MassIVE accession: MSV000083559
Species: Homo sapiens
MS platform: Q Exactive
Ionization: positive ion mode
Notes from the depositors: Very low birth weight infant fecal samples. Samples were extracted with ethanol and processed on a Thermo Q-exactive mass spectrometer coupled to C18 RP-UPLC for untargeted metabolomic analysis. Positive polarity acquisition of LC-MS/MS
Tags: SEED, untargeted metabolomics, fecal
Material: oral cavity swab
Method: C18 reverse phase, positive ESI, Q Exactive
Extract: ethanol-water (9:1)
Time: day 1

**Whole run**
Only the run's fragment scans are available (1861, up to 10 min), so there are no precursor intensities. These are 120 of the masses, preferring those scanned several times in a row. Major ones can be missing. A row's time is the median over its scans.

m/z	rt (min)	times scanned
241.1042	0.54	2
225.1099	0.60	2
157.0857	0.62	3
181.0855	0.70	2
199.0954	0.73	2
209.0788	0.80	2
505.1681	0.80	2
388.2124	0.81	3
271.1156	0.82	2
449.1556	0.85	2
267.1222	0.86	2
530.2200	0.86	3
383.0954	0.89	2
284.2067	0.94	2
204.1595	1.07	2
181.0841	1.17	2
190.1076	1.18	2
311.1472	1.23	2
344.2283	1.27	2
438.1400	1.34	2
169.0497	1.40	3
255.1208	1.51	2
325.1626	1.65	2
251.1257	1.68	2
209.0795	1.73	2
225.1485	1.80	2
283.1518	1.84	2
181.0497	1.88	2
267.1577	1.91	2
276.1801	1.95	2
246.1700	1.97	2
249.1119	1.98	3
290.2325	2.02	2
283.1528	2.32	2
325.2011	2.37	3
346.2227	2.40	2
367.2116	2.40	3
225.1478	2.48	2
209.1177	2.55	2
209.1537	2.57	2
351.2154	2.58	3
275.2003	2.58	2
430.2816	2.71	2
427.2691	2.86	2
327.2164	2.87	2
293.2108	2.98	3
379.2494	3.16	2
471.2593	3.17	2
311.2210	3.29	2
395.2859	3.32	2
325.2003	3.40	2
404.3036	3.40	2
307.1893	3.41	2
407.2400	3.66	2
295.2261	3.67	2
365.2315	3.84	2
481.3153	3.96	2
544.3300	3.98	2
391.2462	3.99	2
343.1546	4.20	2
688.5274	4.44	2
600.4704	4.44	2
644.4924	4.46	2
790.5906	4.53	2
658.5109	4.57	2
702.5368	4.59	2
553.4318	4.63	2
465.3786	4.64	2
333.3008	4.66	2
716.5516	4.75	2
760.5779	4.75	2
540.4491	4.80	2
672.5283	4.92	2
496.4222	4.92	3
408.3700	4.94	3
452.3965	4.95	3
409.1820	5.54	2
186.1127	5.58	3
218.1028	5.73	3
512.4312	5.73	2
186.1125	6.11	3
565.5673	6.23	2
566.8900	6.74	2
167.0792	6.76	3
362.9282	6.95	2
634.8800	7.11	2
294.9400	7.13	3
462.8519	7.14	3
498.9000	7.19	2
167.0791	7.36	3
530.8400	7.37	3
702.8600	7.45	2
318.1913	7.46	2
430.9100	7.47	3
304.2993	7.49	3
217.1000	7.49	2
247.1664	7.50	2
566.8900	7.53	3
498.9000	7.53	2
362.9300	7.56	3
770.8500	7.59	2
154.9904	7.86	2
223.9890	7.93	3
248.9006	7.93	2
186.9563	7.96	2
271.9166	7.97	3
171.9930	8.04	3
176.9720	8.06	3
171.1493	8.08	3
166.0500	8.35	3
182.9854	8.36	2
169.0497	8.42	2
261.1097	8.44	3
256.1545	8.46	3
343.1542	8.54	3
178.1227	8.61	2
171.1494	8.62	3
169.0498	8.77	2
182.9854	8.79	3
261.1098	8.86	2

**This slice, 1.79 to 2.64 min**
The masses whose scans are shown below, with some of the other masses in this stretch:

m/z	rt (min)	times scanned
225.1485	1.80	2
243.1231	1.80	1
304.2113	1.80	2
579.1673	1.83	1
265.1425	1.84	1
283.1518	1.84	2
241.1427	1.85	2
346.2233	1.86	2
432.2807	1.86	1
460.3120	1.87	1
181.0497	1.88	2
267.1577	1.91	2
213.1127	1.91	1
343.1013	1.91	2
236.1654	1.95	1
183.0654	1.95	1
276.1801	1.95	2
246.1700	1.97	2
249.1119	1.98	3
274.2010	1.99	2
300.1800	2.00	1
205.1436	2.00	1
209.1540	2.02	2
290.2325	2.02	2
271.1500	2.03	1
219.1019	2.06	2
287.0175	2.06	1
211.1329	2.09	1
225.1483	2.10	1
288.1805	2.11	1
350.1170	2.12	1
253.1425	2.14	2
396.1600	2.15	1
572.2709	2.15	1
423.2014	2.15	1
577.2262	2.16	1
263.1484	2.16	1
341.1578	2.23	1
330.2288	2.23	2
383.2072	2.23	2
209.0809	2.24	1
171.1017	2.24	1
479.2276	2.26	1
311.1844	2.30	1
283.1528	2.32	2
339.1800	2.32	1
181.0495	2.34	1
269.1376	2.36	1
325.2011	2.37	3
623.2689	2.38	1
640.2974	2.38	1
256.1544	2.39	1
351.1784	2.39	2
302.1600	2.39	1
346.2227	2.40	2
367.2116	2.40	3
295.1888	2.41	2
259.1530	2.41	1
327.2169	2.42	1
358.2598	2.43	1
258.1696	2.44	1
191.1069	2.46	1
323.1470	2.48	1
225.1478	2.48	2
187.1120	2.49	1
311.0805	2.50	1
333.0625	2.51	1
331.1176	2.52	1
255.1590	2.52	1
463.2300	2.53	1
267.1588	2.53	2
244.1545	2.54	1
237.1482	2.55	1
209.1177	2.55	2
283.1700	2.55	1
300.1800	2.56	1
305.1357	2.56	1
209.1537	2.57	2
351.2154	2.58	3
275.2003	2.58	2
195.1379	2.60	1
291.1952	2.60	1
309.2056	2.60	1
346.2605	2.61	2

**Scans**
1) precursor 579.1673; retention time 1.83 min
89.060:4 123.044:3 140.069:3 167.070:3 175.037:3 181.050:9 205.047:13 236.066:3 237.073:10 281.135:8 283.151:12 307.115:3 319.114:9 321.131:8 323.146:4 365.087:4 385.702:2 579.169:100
C25H32NaO14+; most likely C25H32O14 as [M+Na]+. No structure assigned. (p = 0.96).
Peak formulas, by exact mass:
  89.060 C4H9O2+
  123.044 C7H7O2+
  167.070 C9H11O3+
  175.037 C8H8NaO3+
  181.050 C9H9O4+
  205.047 C9H10NaO4+
  236.066 C10H13NaO5+•
  237.073 C10H14NaO5+
  281.135 C13H22NaO5+
  283.151 C13H24NaO5+
  307.115 C14H20NaO6+
  319.114 C15H20NaO6+
  321.131 C15H22NaO6+
  323.146 C15H24NaO6+
  579.169 C25H32NaO14+ (precursor)
Possible structures for C25H32O14 [M+Na]+ (probability):
  COc1cc(C(O)C(O)CO)ccc1OC1OC(COC(=O)c2cc(OC)c(O)c(OC)c2)C(O)C(O)C1O (in silico) (16%)
  something else (84%)

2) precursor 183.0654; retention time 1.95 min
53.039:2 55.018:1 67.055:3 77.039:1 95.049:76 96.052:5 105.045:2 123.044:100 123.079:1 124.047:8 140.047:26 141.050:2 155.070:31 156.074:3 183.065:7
[M+H]+ of Syringaldehyde (C9H10O4); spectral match. COc1cc(C=O)cc(OC)c1O.
Peak formulas, by exact mass:
  53.039 C4H5+
  55.018 C3H3O+
  67.055 C5H7+
  77.039 C6H5+ phenyl
  95.049 C6H7O+ (loss of C3H4O3)
  123.044 C7H7O2+ (loss of C2H4O2)
  140.047 C7H8O3+•
  155.070 C8H11O3+ (loss of CO)
  183.065 C9H11O4+ (precursor)

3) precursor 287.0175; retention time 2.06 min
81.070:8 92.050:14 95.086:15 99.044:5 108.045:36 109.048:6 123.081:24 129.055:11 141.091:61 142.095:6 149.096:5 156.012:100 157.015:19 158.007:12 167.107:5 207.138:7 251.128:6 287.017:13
Ion formula probably C10H10ClN4O2S+. The selected precursor is its M+2 isotope peak. (p = 0.64)

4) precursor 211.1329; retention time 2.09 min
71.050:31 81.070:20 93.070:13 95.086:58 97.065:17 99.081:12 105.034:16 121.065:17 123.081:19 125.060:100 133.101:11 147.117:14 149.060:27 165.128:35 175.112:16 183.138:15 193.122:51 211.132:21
The ion is C12H19O3+. (p = 1.00).
Peak formulas, by exact mass:
  71.050 C4H7O+
  81.070 C6H9+
  93.070 C7H9+
  95.086 C7H11+
  97.065 C6H9O+
  99.081 C6H11O+
  105.034 C7H5O+
  121.065 C8H9O+ (loss of C4H10O2)
  125.060 C7H9O2+ (loss of C5H10O)
  133.101 C10H13+ (loss of C2H6O3)
  147.117 C11H15+ (loss of CH2O2 + H2O)
  149.060 C9H9O2+
  165.128 C11H17O+ (loss of CH2O2)
  175.112 C12H15O+ (loss of 2 H2O)
  183.138 C11H19O2+ (loss of CO)
  193.122 C12H17O2+ (loss of H2O)
  211.132 C12H19O3+ (precursor)

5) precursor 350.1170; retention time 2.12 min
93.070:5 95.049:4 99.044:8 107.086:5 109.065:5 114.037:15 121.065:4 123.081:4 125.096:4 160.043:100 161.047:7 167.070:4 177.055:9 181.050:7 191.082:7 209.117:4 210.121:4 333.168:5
Tentatively Ampicillin, CC1(C)SC2C(NC(=O)C(N)c3ccccc3)C(=O)N2C1C(=O)O or a related isomer (C16H19N3O4S, [M+H]+). This scan alone may not settle the call. (p = 0.67).
Peak formulas, by exact mass:
  93.070 C7H9+
  95.049 C6H7O+
  99.044 C5H7O2+
  107.086 C8H11+
  109.065 C7H9O+
  114.037 C5H8NS+
  160.043 C6H10NO2S+
  167.070 C9H11O3+
  177.055 C10H9O3+
  181.050 C9H9O4+
  191.082 C10H11N2O2+

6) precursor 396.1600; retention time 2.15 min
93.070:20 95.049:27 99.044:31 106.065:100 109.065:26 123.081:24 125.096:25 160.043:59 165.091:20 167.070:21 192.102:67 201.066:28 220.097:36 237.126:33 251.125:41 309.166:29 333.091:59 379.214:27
C18H26N3O5S+; most likely C18H25N3O5S as [M+H]+. No structure assigned. This scan alone may not settle the call. (p = 0.83).
Peak formulas, by exact mass:
  93.070 C7H9+
  95.049 C6H7O+
  99.044 C5H7O2+
  106.065 C7H8N+
  109.065 C7H9O+
  160.043 C6H10NO2S+
  165.091 C10H13O2+
  167.070 C9H11O3+
  192.102 C11H14NO2+
  201.066 C11H9N2O2+
  220.097 C12H14NO3+
  237.126 C9H21N2O3S+
  251.125 C12H17N3O3+•
  333.091 C16H17N2O4S+
Possible structures for C18H25N3O5S [M+H]+ (probability):
  CCOC(=O)C(NC(=O)C(N)c1ccccc1)C1NC(C(=O)O)C(C)(C)S1 (in silico) (18%)
  something else (82%)

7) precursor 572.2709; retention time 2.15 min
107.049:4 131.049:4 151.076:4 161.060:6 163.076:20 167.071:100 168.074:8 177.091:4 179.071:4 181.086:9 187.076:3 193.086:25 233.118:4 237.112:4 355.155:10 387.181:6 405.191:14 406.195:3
Tentatively Ssioriside, COc1cc(CC(CO)C(COC2OCC(O)C(O)C2O)Cc2cc(OC)c(O)c(OC)c2)cc(OC)c1O or a related isomer (C27H38O12, [M+NH4]+). (p = 0.69).
Peak formulas, by exact mass:
  131.049 C9H7O+
  151.076 C9H11O2+
  161.060 C10H9O2+
  163.076 C10H11O2+
  167.071 C9H11O3+
  179.071 C10H11O3+
  181.086 C10H13O3+
  193.086 C11H13O3+
  233.118 C14H17O3+
  405.191 C22H29O7+

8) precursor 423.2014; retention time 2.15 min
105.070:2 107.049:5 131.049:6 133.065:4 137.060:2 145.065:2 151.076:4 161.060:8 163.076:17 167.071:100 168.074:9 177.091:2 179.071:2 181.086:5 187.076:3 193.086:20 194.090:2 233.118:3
Tentatively 5,5'-Dimethoxysecoisolariciresinol, COc1cc(CC(CO)C(CO)Cc2cc(OC)c(O)c(OC)c2)cc(OC)c1O (C22H30O8, [M+H]+). (p = 0.56).
Peak formulas, by exact mass:
  107.049 C7H7O+
  131.049 C9H7O+
  133.065 C9H9O+
  161.060 C10H9O2+
  163.076 C10H11O2+
  167.071 C9H11O3+
  181.086 C10H13O3+
  193.086 C11H13O3+
Possible structures for C22H30O8 [M+H]+ (probability):
  5,5'-Dimethoxysecoisolariciresinol, COc1cc(CC(CO)C(CO)Cc2cc(OC)c(O)c(OC)c2)cc(OC)c1O (56%)
  COc1cc(CC(O)C(O)CC(O)CCc2cc(OC)c(O)c(OC)c2)ccc1O (4%)
  something else (40%)

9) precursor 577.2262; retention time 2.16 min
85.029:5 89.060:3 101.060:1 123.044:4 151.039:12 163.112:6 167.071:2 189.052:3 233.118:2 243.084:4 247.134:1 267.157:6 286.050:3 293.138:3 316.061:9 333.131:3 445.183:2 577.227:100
Elutes with scan 7, and together they fit one molecule, C27H38O12, as [M+NH4]+ there and [M+Na]+ here. That would make the ion C27H38NaO12+.
Peak formulas, by exact mass:
  85.029 C4H5O2+
  89.060 C4H9O2+
  101.060 C5H9O2+
  123.044 C7H7O2+
  151.039 C8H7O3+
  163.112 C11H15O+
  167.071 C9H11O3+
  189.052 C9H10NaO3+
  233.118 C14H17O3+
  243.084 C9H16NaO6+
  247.134 C15H19O3+
  267.157 C13H24NaO4+
  333.131 C16H22NaO6+
  445.183 C22H30NaO8+
  577.227 C27H38NaO12+ (precursor)
Possible structures for C27H38O12 [M+Na]+ (probability):
  Ssioriside, COc1cc(CC(CO)C(COC2OCC(O)C(O)C2O)Cc2cc(OC)c(O)c(OC)c2)cc(OC)c1O (34%)
  something else (66%)

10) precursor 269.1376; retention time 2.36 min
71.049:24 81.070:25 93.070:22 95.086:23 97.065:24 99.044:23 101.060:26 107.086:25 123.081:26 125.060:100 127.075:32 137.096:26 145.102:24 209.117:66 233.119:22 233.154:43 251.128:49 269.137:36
The ion is C14H21O5+. (p = 0.99).
Peak formulas, by exact mass:
  71.049 C4H7O+
  81.070 C6H9+
  93.070 C7H9+
  95.086 C7H11+
  97.065 C6H9O+
  99.044 C5H7O2+
  101.060 C5H9O2+
  107.086 C8H11+
  125.060 C7H9O2+
  127.075 C7H11O2+
  137.096 C9H13O+
  145.102 C11H13+
  209.117 C12H17O3+ (loss of C2H4O2)
  233.119 C14H17O3+ (loss of 2 H2O)
  251.128 C14H19O4+ (loss of H2O)
  269.137 C14H21O5+ (precursor)

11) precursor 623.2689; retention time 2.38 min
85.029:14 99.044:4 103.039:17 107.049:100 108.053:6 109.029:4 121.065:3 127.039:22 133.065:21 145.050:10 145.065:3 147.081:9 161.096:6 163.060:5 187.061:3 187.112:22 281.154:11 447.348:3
The ion is C31H43O13+. (p = 0.99).
Peak formulas, by exact mass:
  85.029 C4H5O2+
  99.044 C5H7O2+
  103.039 C4H7O3+
  107.049 C7H7O+
  127.039 C6H7O3+
  133.065 C9H9O+
  145.050 C6H9O4+
  147.081 C10H11O+
  161.096 C11H13O+
  163.060 C6H11O5+
  187.112 C13H15O+
  281.154 C19H21O2+

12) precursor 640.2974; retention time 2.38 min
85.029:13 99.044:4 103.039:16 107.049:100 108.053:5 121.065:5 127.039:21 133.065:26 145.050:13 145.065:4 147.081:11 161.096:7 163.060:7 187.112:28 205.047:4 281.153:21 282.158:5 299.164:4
C31H46NO13+; most likely C31H42O13 as [M+NH4]+. No structure assigned. (p = 0.99).
Peak formulas, by exact mass:
  85.029 C4H5O2+
  99.044 C5H7O2+
  103.039 C4H7O3+
  107.049 C7H7O+
  121.065 C8H9O+
  127.039 C6H7O3+
  133.065 C9H9O+
  145.050 C6H9O4+
  147.081 C10H11O+
  161.096 C11H13O+
  163.060 C6H11O5+
  187.112 C13H15O+
  281.153 C19H21O2+
  299.164 C19H23O3+

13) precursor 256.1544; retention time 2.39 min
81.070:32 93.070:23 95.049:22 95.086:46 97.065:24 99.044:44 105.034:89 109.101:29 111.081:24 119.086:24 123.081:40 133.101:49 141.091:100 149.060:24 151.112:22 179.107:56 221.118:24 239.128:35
The ion is C13H22NO4+. (p = 0.93).
Peak formulas, by exact mass:
  81.070 C6H9+
  93.070 C7H9+
  95.049 C6H7O+
  95.086 C7H11+
  97.065 C6H9O+
  99.044 C5H7O2+
  105.034 C7H5O+
  109.101 C8H13+
  111.081 C7H11O+
  119.086 C9H11+
  133.101 C10H13+
  141.091 C8H13O2+
  151.112 C10H15O+
  179.107 C11H15O2+ (loss of C2H7NO2)
  221.118 C13H17O3+ (loss of H2O + NH3)
  239.128 C13H19O4+ (loss of NH3)

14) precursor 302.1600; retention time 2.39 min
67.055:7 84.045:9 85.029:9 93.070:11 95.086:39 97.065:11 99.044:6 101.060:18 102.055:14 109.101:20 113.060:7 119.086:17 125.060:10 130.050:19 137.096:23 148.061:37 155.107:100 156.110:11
C14H24NO6+; most likely C14H23NO6 as [M+H]+. No structure assigned. (p = 0.93). Likely class: Carboxylic acids and derivatives.
Peak formulas, by exact mass:
  67.055 C5H7+
  84.045 C4H6NO+
  85.029 C4H5O2+
  93.070 C7H9+
  95.086 C7H11+
  97.065 C6H9O+
  99.044 C5H7O2+
  101.060 C5H9O2+
  102.055 C4H8NO2+
  109.101 C8H13+
  113.060 C6H9O2+
  119.086 C9H11+
  125.060 C7H9O2+
  130.050 C5H8NO3+
  137.096 C9H13O+
  148.061 C5H10NO4+
  155.107 C9H15O2+

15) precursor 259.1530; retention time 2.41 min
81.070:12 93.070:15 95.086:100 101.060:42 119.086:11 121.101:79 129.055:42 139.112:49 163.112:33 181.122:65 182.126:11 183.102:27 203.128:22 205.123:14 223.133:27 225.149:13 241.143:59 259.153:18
C13H23O5+; most likely C13H22O5 as [M+H]+. No structure assigned. (p = 0.80).
Peak formulas, by exact mass:
  81.070 C6H9+
  93.070 C7H9+
  95.086 C7H11+
  101.060 C5H9O2+
  119.086 C9H11+
  121.101 C9H13+
  129.055 C6H9O3+
  139.112 C9H15O+
  163.112 C11H15O+
  181.122 C11H17O2+ (loss of C2H6O3)
  183.102 C10H15O3+ (loss of C3H8O2)
  203.128 C10H19O4+ (loss of C3H4O)
  205.123 C13H17O2+ (loss of 3 H2O)
  223.133 C13H19O3+ (loss of 2 H2O)
  241.143 C13H21O4+ (loss of H2O)
  259.153 C13H23O5+ (precursor)
Possible structures for C13H22O5 [M+H]+ (probability):
  10-(oxiran-2-ylmethoxy)-10-oxodecanoic acid, O=C(O)CCCCCCCCC(=O)OCC1CO1 (9%)
  O=C1CCCCCCCCC(=O)OCC(O)CO1 (in silico) (3%)
  something else (88%)

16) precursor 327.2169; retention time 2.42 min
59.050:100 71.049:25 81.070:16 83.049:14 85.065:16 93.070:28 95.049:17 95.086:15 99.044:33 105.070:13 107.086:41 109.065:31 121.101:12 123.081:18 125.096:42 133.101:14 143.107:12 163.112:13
The ion is C18H31O5+. (p = 0.96).
Peak formulas, by exact mass:
  59.050 C3H7O+
  71.049 C4H7O+
  81.070 C6H9+
  83.049 C5H7O+
  85.065 C5H9O+
  93.070 C7H9+
  95.049 C6H7O+
  95.086 C7H11+
  99.044 C5H7O2+
  105.070 C8H9+
  107.086 C8H11+
  109.065 C7H9O+
  121.101 C9H13+
  133.101 C10H13+
  143.107 C8H15O2+
  163.112 C11H15O+

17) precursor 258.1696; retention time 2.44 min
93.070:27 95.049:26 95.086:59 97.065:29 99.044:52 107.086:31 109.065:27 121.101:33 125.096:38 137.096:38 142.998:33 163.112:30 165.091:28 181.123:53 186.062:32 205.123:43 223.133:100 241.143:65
C13H24NO4+; most likely C13H20O4 as [M+NH4]+. No structure assigned. (p = 0.97).
Peak formulas, by exact mass:
  93.070 C7H9+
  95.049 C6H7O+
  95.086 C7H11+
  97.065 C6H9O+
  99.044 C5H7O2+
  107.086 C8H11+
  109.065 C7H9O+
  121.101 C9H13+
  137.096 C9H13O+
  163.112 C11H15O+
  165.091 C10H13O2+
  181.123 C11H17O2+ (loss of C2H7NO2)
  205.123 C13H17O2+ (loss of 2 H2O + NH3)
  223.133 C13H19O3+ (loss of H2O + NH3)
  241.143 C13H21O4+ (loss of NH3)

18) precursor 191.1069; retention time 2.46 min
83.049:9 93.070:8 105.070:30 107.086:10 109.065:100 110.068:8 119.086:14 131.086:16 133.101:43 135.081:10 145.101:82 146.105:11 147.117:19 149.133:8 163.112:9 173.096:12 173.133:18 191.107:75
The ion is C12H15O2+. (p = 1.00).
Peak formulas, by exact mass:
  83.049 C5H7O+
  93.070 C7H9+ (loss of C5H6O2)
  105.070 C8H9+ (loss of C4H6O2)
  107.086 C8H11+ (loss of C4H4O2)
  109.065 C7H9O+ (loss of C5H6O)
  119.086 C9H11+ (loss of C3H4O2)
  131.086 C10H11+ (loss of C2H4O2)
  133.101 C10H13+ (loss of C2H2O2)
  135.081 C9H11O+ (loss of C3H4O)
  145.101 C11H13+ (loss of CH2O2)
  147.117 C11H15+ (loss of CO2)
  163.112 C11H15O+ (loss of CO)
  173.096 C12H13O+ (loss of H2O)
  191.107 C12H15O2+ (precursor)

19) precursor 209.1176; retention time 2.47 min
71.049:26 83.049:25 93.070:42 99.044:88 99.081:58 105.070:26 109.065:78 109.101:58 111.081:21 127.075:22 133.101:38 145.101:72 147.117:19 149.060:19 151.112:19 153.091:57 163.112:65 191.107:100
The ion is C12H17O3+. (p = 1.00).
Peak formulas, by exact mass:
  71.049 C4H7O+
  83.049 C5H7O+
  93.070 C7H9+
  99.044 C5H7O2+
  99.081 C6H11O+
  105.070 C8H9+
  109.065 C7H9O+
  109.101 C8H13+
  111.081 C7H11O+ (loss of C5H6O2)
  127.075 C7H11O2+ (loss of C5H6O)
  133.101 C10H13+ (loss of C2H4O3)
  145.101 C11H13+ (loss of CH2O2 + H2O)
  147.117 C11H15+ (loss of CH2O3)
  149.060 C9H9O2+ (loss of C3H8O)
  151.112 C10H15O+ (loss of C2H2O2)
  153.091 C9H13O2+ (loss of C3H4O)
  163.112 C11H15O+ (loss of CH2O2)
  191.107 C12H15O2+ (loss of H2O)

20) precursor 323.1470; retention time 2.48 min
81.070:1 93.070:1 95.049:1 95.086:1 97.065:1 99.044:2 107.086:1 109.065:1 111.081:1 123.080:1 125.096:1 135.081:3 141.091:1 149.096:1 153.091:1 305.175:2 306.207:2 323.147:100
The ion is C15H24NaO6+. This ion alone may not settle the call. (p = 0.97).
Peak formulas, by exact mass:
  81.070 C6H9+
  93.070 C7H9+
  95.049 C6H7O+
  95.086 C7H11+
  97.065 C6H9O+
  99.044 C5H7O2+
  107.086 C8H11+
  109.065 C7H9O+
  111.081 C7H11O+
  135.081 C9H11O+
  141.091 C8H13O2+
  149.096 C10H13O+
  153.091 C9H13O2+
  323.147 C15H24NaO6+ (precursor)

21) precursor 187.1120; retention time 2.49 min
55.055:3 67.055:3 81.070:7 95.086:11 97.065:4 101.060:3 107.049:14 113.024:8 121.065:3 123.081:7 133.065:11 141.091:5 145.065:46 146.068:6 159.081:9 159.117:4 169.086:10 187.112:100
The ion is C13H15O+. (p = 0.93).
Peak formulas, by exact mass:
  55.055 C4H7+
  67.055 C5H7+
  81.070 C6H9+
  95.086 C7H11+ (loss of C6H4O)
  97.065 C6H9O+ (loss of C7H6)
  107.049 C7H7O+ (loss of C6H8)
  121.065 C8H9O+ (loss of C5H6)
  133.065 C9H9O+ (loss of C4H6)
  145.065 C10H9O+ (loss of C3H6)
  159.081 C11H11O+ (loss of C2H4)
  159.117 C12H15+ (loss of CO)
  187.112 C13H15O+ (precursor)

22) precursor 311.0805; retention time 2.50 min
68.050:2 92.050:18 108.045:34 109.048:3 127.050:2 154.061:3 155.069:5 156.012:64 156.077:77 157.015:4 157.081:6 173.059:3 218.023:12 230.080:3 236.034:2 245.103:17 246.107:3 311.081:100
Level 2: Sulfadimethoxine | C12H14N4O4S | [M+H]+ | O=S(=O)(Nc1cc(OC)nc(OC)n1)c1ccc(N)cc1 The isomer Sulfadoxine (COc1ncnc(NS(=O)(=O)c2ccc(N)cc2)c1OC) fits about as well.
Peak formulas, by exact mass:
  92.050 C6H6N+
  108.045 C6H6NO+
  127.050 C5H7N2O2+
  154.061 C6H8N3O2+
  156.012 C6H6NO2S+
  156.077 C6H10N3O2+
  218.023 C6H8N3O4S+ (loss of C6H7N)
  245.103 C12H13N4O2+ (loss of H2O2S)
  311.081 C12H15N4O4S+ (precursor)

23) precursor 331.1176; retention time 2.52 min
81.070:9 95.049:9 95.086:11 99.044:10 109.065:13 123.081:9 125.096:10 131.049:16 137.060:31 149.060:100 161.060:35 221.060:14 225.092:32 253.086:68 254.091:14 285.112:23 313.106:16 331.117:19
C18H19O6+; most likely C18H18O6 as [M+H]+. No structure assigned. (p = 0.96).
Peak formulas, by exact mass:
  81.070 C6H9+
  95.049 C6H7O+
  95.086 C7H11+
  99.044 C5H7O2+
  109.065 C7H9O+
  131.049 C9H7O+
  137.060 C8H9O2+
  149.060 C9H9O2+
  161.060 C10H9O2+
  221.060 C15H9O2+
  225.092 C15H13O2+
  253.086 C16H13O3+ (loss of C2H6O3)
  285.112 C17H17O4+ (loss of CH2O2)
  313.106 C18H17O5+ (loss of H2O)
  331.117 C18H19O6+ (precursor)
Possible structures for C18H18O6 [M+H]+ (probability):
  Ficusal, COc1cc(C2Oc3c(OC)cc(C=O)cc3C2CO)ccc1O (8%)
  3,4-bis(4-hydroxy-3-methoxyphenyl)oxolan-2-one, COc1cc(C2COC(=O)C2c2ccc(O)c(OC)c2)ccc1O (4%)
  something else (88%)

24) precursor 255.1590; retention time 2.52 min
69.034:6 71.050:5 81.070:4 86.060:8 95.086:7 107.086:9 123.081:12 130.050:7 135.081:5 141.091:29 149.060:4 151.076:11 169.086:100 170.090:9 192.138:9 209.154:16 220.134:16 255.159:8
The ion is C14H23O4+. (p = 0.99).
Peak formulas, by exact mass:
  69.034 C4H5O+
  71.050 C4H7O+
  81.070 C6H9+
  95.086 C7H11+
  107.086 C8H11+
  135.081 C9H11O+
  141.091 C8H13O2+
  151.076 C9H11O2+
  169.086 C9H13O3+ (loss of C5H10O)
  209.154 C13H21O2+ (loss of CH2O2)
  255.159 C14H23O4+ (precursor)

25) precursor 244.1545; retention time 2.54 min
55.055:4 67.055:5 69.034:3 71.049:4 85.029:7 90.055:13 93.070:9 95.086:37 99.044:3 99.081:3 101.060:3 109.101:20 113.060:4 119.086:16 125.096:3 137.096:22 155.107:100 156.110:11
The ion is C12H22NO4+. (p = 1.00).
Peak formulas, by exact mass:
  67.055 C5H7+
  71.049 C4H7O+
  85.029 C4H5O2+
  90.055 C3H8NO2+
  93.070 C7H9+
  95.086 C7H11+
  109.101 C8H13+
  119.086 C9H11+
  137.096 C9H13O+
  155.107 C9H15O2+ (loss of C3H7NO2)

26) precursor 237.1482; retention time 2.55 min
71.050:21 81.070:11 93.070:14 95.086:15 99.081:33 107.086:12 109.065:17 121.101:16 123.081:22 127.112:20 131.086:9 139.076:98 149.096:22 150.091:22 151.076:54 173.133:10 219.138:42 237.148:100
The ion is C14H21O3+. (p = 1.00).
Peak formulas, by exact mass:
  71.050 C4H7O+
  81.070 C6H9+
  93.070 C7H9+
  95.086 C7H11+
  99.081 C6H11O+
  107.086 C8H11+
  109.065 C7H9O+
  121.101 C9H13+
  127.112 C8H15O+
  131.086 C10H11+
  139.076 C8H11O2+ (loss of C6H10O)
  149.096 C10H13O+ (loss of C4H8O2)
  151.076 C9H11O2+ (loss of C5H10O)
  173.133 C13H17+ (loss of CH2O2 + H2O)
  219.138 C14H19O2+ (loss of H2O)
  237.148 C14H21O3+ (precursor)

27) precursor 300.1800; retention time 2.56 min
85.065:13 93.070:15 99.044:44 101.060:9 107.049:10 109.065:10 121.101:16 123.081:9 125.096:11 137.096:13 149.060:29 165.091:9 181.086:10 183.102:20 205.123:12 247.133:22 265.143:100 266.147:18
C15H26NO5+; most likely C15H22O5 as [M+NH4]+. No structure assigned. (p = 0.99).
Peak formulas, by exact mass:
  85.065 C5H9O+
  93.070 C7H9+
  99.044 C5H7O2+
  101.060 C5H9O2+
  107.049 C7H7O+
  109.065 C7H9O+
  121.101 C9H13+
  137.096 C9H13O+
  149.060 C9H9O2+
  165.091 C10H13O2+
  181.086 C10H13O3+
  183.102 C10H15O3+
  205.123 C13H17O2+
  247.133 C15H19O3+ (loss of 2 H2O + NH3)
  265.143 C15H21O4+ (loss of H2O + NH3)

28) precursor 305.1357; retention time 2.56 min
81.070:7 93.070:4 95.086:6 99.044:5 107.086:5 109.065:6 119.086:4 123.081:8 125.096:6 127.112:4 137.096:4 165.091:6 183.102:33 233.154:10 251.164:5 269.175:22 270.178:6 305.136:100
Elutes with scan 27, and the two masses fit one molecule, C15H22O5, as [M+NH4]+ there and [M+Na]+ here. The ion is then C15H22NaO5+.
Peak formulas, by exact mass:
  81.070 C6H9+
  93.070 C7H9+
  95.086 C7H11+
  99.044 C5H7O2+
  107.086 C8H11+
  109.065 C7H9O+
  119.086 C9H11+
  127.112 C8H15O+
  137.096 C9H13O+
  165.091 C10H13O2+
  183.102 C10H15O3+
  305.136 C15H22NaO5+ (precursor)
Possible structures for C15H22O5 [M+Na]+ (probability):
  artemisinin, CC1CCC2C(C)C(=O)OC3OC4(C)CCC1C32OO4 (20%)
  something else (80%)

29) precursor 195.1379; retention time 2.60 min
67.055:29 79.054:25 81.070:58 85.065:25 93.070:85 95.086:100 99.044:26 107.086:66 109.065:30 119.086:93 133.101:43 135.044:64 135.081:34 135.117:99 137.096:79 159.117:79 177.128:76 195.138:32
The ion is C12H19O2+. (p = 1.00).
Peak formulas, by exact mass:
  67.055 C5H7+
  79.054 C6H7+
  81.070 C6H9+
  85.065 C5H9O+
  93.070 C7H9+
  95.086 C7H11+
  99.044 C5H7O2+ (loss of C7H12)
  107.086 C8H11+ (loss of C4H8O2)
  109.065 C7H9O+ (loss of C5H10O)
  119.086 C9H11+ (loss of C3H8O2)
  133.101 C10H13+ (loss of C2H6O2)
  135.081 C9H11O+ (loss of C3H8O)
  135.117 C10H15+ (loss of C2H4O2)
  137.096 C9H13O+ (loss of C3H6O)
  159.117 C12H15+ (loss of 2 H2O)
  177.128 C12H17O+ (loss of H2O)
  195.138 C12H19O2+ (precursor)

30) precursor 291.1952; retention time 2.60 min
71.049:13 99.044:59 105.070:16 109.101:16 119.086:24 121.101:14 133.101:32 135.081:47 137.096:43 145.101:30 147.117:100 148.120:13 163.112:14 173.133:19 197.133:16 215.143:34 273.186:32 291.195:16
The ion is C18H27O3+. (p = 1.00).
Peak formulas, by exact mass:
  71.049 C4H7O+
  99.044 C5H7O2+
  105.070 C8H9+
  109.101 C8H13+
  119.086 C9H11+
  121.101 C9H13+
  133.101 C10H13+
  135.081 C9H11O+
  137.096 C9H13O+
  145.101 C11H13+
  147.117 C11H15+
  163.112 C11H15O+
  173.133 C13H17+
  197.133 C15H17+
  215.143 C15H19O+ (loss of C3H8O2)
  273.186 C18H25O2+ (loss of H2O)
  291.195 C18H27O3+ (precursor)

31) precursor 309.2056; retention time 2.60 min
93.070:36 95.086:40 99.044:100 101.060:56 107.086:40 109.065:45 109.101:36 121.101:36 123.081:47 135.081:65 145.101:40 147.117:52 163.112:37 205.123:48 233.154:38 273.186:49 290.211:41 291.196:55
The ion is C18H29O4+. (p = 0.97).
Peak formulas, by exact mass:
  93.070 C7H9+
  95.086 C7H11+
  99.044 C5H7O2+
  101.060 C5H9O2+
  107.086 C8H11+
  109.065 C7H9O+
  109.101 C8H13+
  121.101 C9H13+
  135.081 C9H11O+
  145.101 C11H13+
  147.117 C11H15+
  163.112 C11H15O+
  205.123 C13H17O2+
  233.154 C15H21O2+ (loss of C3H8O2)
  273.186 C18H25O2+ (loss of 2 H2O)
  291.196 C18H27O3+ (loss of H2O)

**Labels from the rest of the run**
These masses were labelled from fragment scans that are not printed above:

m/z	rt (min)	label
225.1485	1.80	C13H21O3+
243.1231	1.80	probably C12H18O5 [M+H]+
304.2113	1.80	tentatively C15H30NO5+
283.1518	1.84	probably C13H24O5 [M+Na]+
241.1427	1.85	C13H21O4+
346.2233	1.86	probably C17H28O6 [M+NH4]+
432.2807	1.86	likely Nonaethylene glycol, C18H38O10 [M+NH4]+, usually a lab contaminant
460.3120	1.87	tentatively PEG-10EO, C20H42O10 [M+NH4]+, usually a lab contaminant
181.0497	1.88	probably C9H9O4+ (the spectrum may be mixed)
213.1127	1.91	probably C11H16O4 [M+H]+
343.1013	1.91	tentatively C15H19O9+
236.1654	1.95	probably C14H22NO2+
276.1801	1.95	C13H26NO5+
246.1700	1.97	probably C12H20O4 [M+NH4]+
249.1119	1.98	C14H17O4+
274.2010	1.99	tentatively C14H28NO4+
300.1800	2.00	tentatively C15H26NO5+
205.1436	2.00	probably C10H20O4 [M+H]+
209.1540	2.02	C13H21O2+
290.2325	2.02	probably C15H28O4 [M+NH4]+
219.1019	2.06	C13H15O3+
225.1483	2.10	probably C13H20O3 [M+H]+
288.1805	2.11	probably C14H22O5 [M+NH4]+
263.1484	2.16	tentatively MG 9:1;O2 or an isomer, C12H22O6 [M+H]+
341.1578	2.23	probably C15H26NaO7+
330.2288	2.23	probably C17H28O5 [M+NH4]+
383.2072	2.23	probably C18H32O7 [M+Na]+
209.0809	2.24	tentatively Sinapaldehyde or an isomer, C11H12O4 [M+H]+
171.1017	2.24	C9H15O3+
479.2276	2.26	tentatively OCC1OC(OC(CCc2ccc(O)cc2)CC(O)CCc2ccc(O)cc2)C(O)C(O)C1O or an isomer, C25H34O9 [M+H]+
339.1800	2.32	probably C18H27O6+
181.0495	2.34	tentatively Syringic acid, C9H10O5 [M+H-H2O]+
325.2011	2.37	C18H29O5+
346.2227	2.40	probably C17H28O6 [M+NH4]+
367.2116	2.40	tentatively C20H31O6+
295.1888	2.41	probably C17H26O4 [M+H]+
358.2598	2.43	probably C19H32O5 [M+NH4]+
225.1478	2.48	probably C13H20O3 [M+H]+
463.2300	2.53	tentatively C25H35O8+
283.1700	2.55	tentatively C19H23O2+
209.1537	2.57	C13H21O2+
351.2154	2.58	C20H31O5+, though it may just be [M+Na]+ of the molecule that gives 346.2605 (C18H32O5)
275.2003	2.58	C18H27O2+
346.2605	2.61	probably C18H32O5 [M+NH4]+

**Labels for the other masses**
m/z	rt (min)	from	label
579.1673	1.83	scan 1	probably C25H32O14 [M+Na]+
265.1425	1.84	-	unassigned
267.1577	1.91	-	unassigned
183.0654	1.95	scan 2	putatively Syringaldehyde, C9H10O4 [M+H]+
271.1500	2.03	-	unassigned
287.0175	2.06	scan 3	perhaps an isotope peak of C10H10ClN4O2S+
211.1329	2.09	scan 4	C12H19O3+
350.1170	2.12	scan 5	tentatively Ampicillin or an isomer, C16H19N3O4S [M+H]+
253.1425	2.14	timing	probably [M+H-H2O]+ of the molecule that gives 288.1805 (C14H22O5)
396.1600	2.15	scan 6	probably C18H25N3O5S [M+H]+
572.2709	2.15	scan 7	tentatively Ssioriside or an isomer, C27H38O12 [M+NH4]+
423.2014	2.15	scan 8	tentatively 5,5'-Dimethoxysecoisolariciresinol, C22H30O8 [M+H]+
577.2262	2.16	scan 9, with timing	probably [M+Na]+ of the molecule that gives 572.2709 (tentatively Ssioriside or an isomer)
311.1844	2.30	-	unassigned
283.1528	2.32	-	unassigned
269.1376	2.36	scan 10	C14H21O5+
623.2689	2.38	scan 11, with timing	probably [M+H]+ of the molecule that gives 640.2974 (C31H42O13)
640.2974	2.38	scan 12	probably C31H42O13 [M+NH4]+
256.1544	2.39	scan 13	C13H22NO4+
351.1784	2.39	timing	probably [M+Na]+ of the molecule that gives 346.2227 (C17H28O6)
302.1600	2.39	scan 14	probably C14H23NO6 [M+H]+
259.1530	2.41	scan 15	probably C13H22O5 [M+H]+
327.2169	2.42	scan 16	C18H31O5+
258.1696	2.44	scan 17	probably C13H20O4 [M+NH4]+
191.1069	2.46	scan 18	C12H15O2+
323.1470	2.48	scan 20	probably C15H24NaO6+
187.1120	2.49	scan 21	C13H15O+
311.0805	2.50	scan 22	putatively Sulfadimethoxine or an isomer, C12H14N4O4S [M+H]+, often an added standard
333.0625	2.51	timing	probably [M+Na]+ of the molecule that gives 311.0805 (putatively Sulfadimethoxine or an isomer), often an added standard
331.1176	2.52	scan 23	probably C18H18O6 [M+H]+
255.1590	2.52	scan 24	C14H23O4+
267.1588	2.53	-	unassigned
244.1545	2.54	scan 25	C12H22NO4+
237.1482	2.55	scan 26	C14H21O3+
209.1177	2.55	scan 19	C12H17O3+
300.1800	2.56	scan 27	probably C15H22O5 [M+NH4]+
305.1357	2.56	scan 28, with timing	probably [M+Na]+ of the molecule that gives 300.1800 (C15H22O5)
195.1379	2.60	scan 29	C12H19O2+
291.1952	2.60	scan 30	C18H27O3+
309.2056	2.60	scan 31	C18H29O4+

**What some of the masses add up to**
- At 2.11 min, 2 masses probably come from one molecule, C14H22O5: 288.1805 [M+NH4]+ and 253.1425 [M+H-H2O]+.
- At 2.15 min, 2 masses probably come from one molecule, tentatively Ssioriside or an isomer (C27H38O12): 572.2709 [M+NH4]+ and 577.2262 [M+Na]+.
- At 2.38 min, 2 masses probably come from one molecule, C31H42O13: 640.2974 [M+NH4]+ and 623.2689 [M+H]+.
- At 2.40 min, 2 masses probably come from one molecule, C17H28O6: 346.2227 [M+NH4]+ and 351.1784 [M+Na]+.
- At 2.50 min, 2 masses probably come from one molecule, putatively Sulfadimethoxine or an isomer (C12H14N4O4S), often an added standard: 311.0805 [M+H]+ and 333.0625 [M+Na]+.
- At 2.56 min, 2 masses probably come from one molecule, C15H22O5: 300.1800 [M+NH4]+ and 305.1357 [M+Na]+.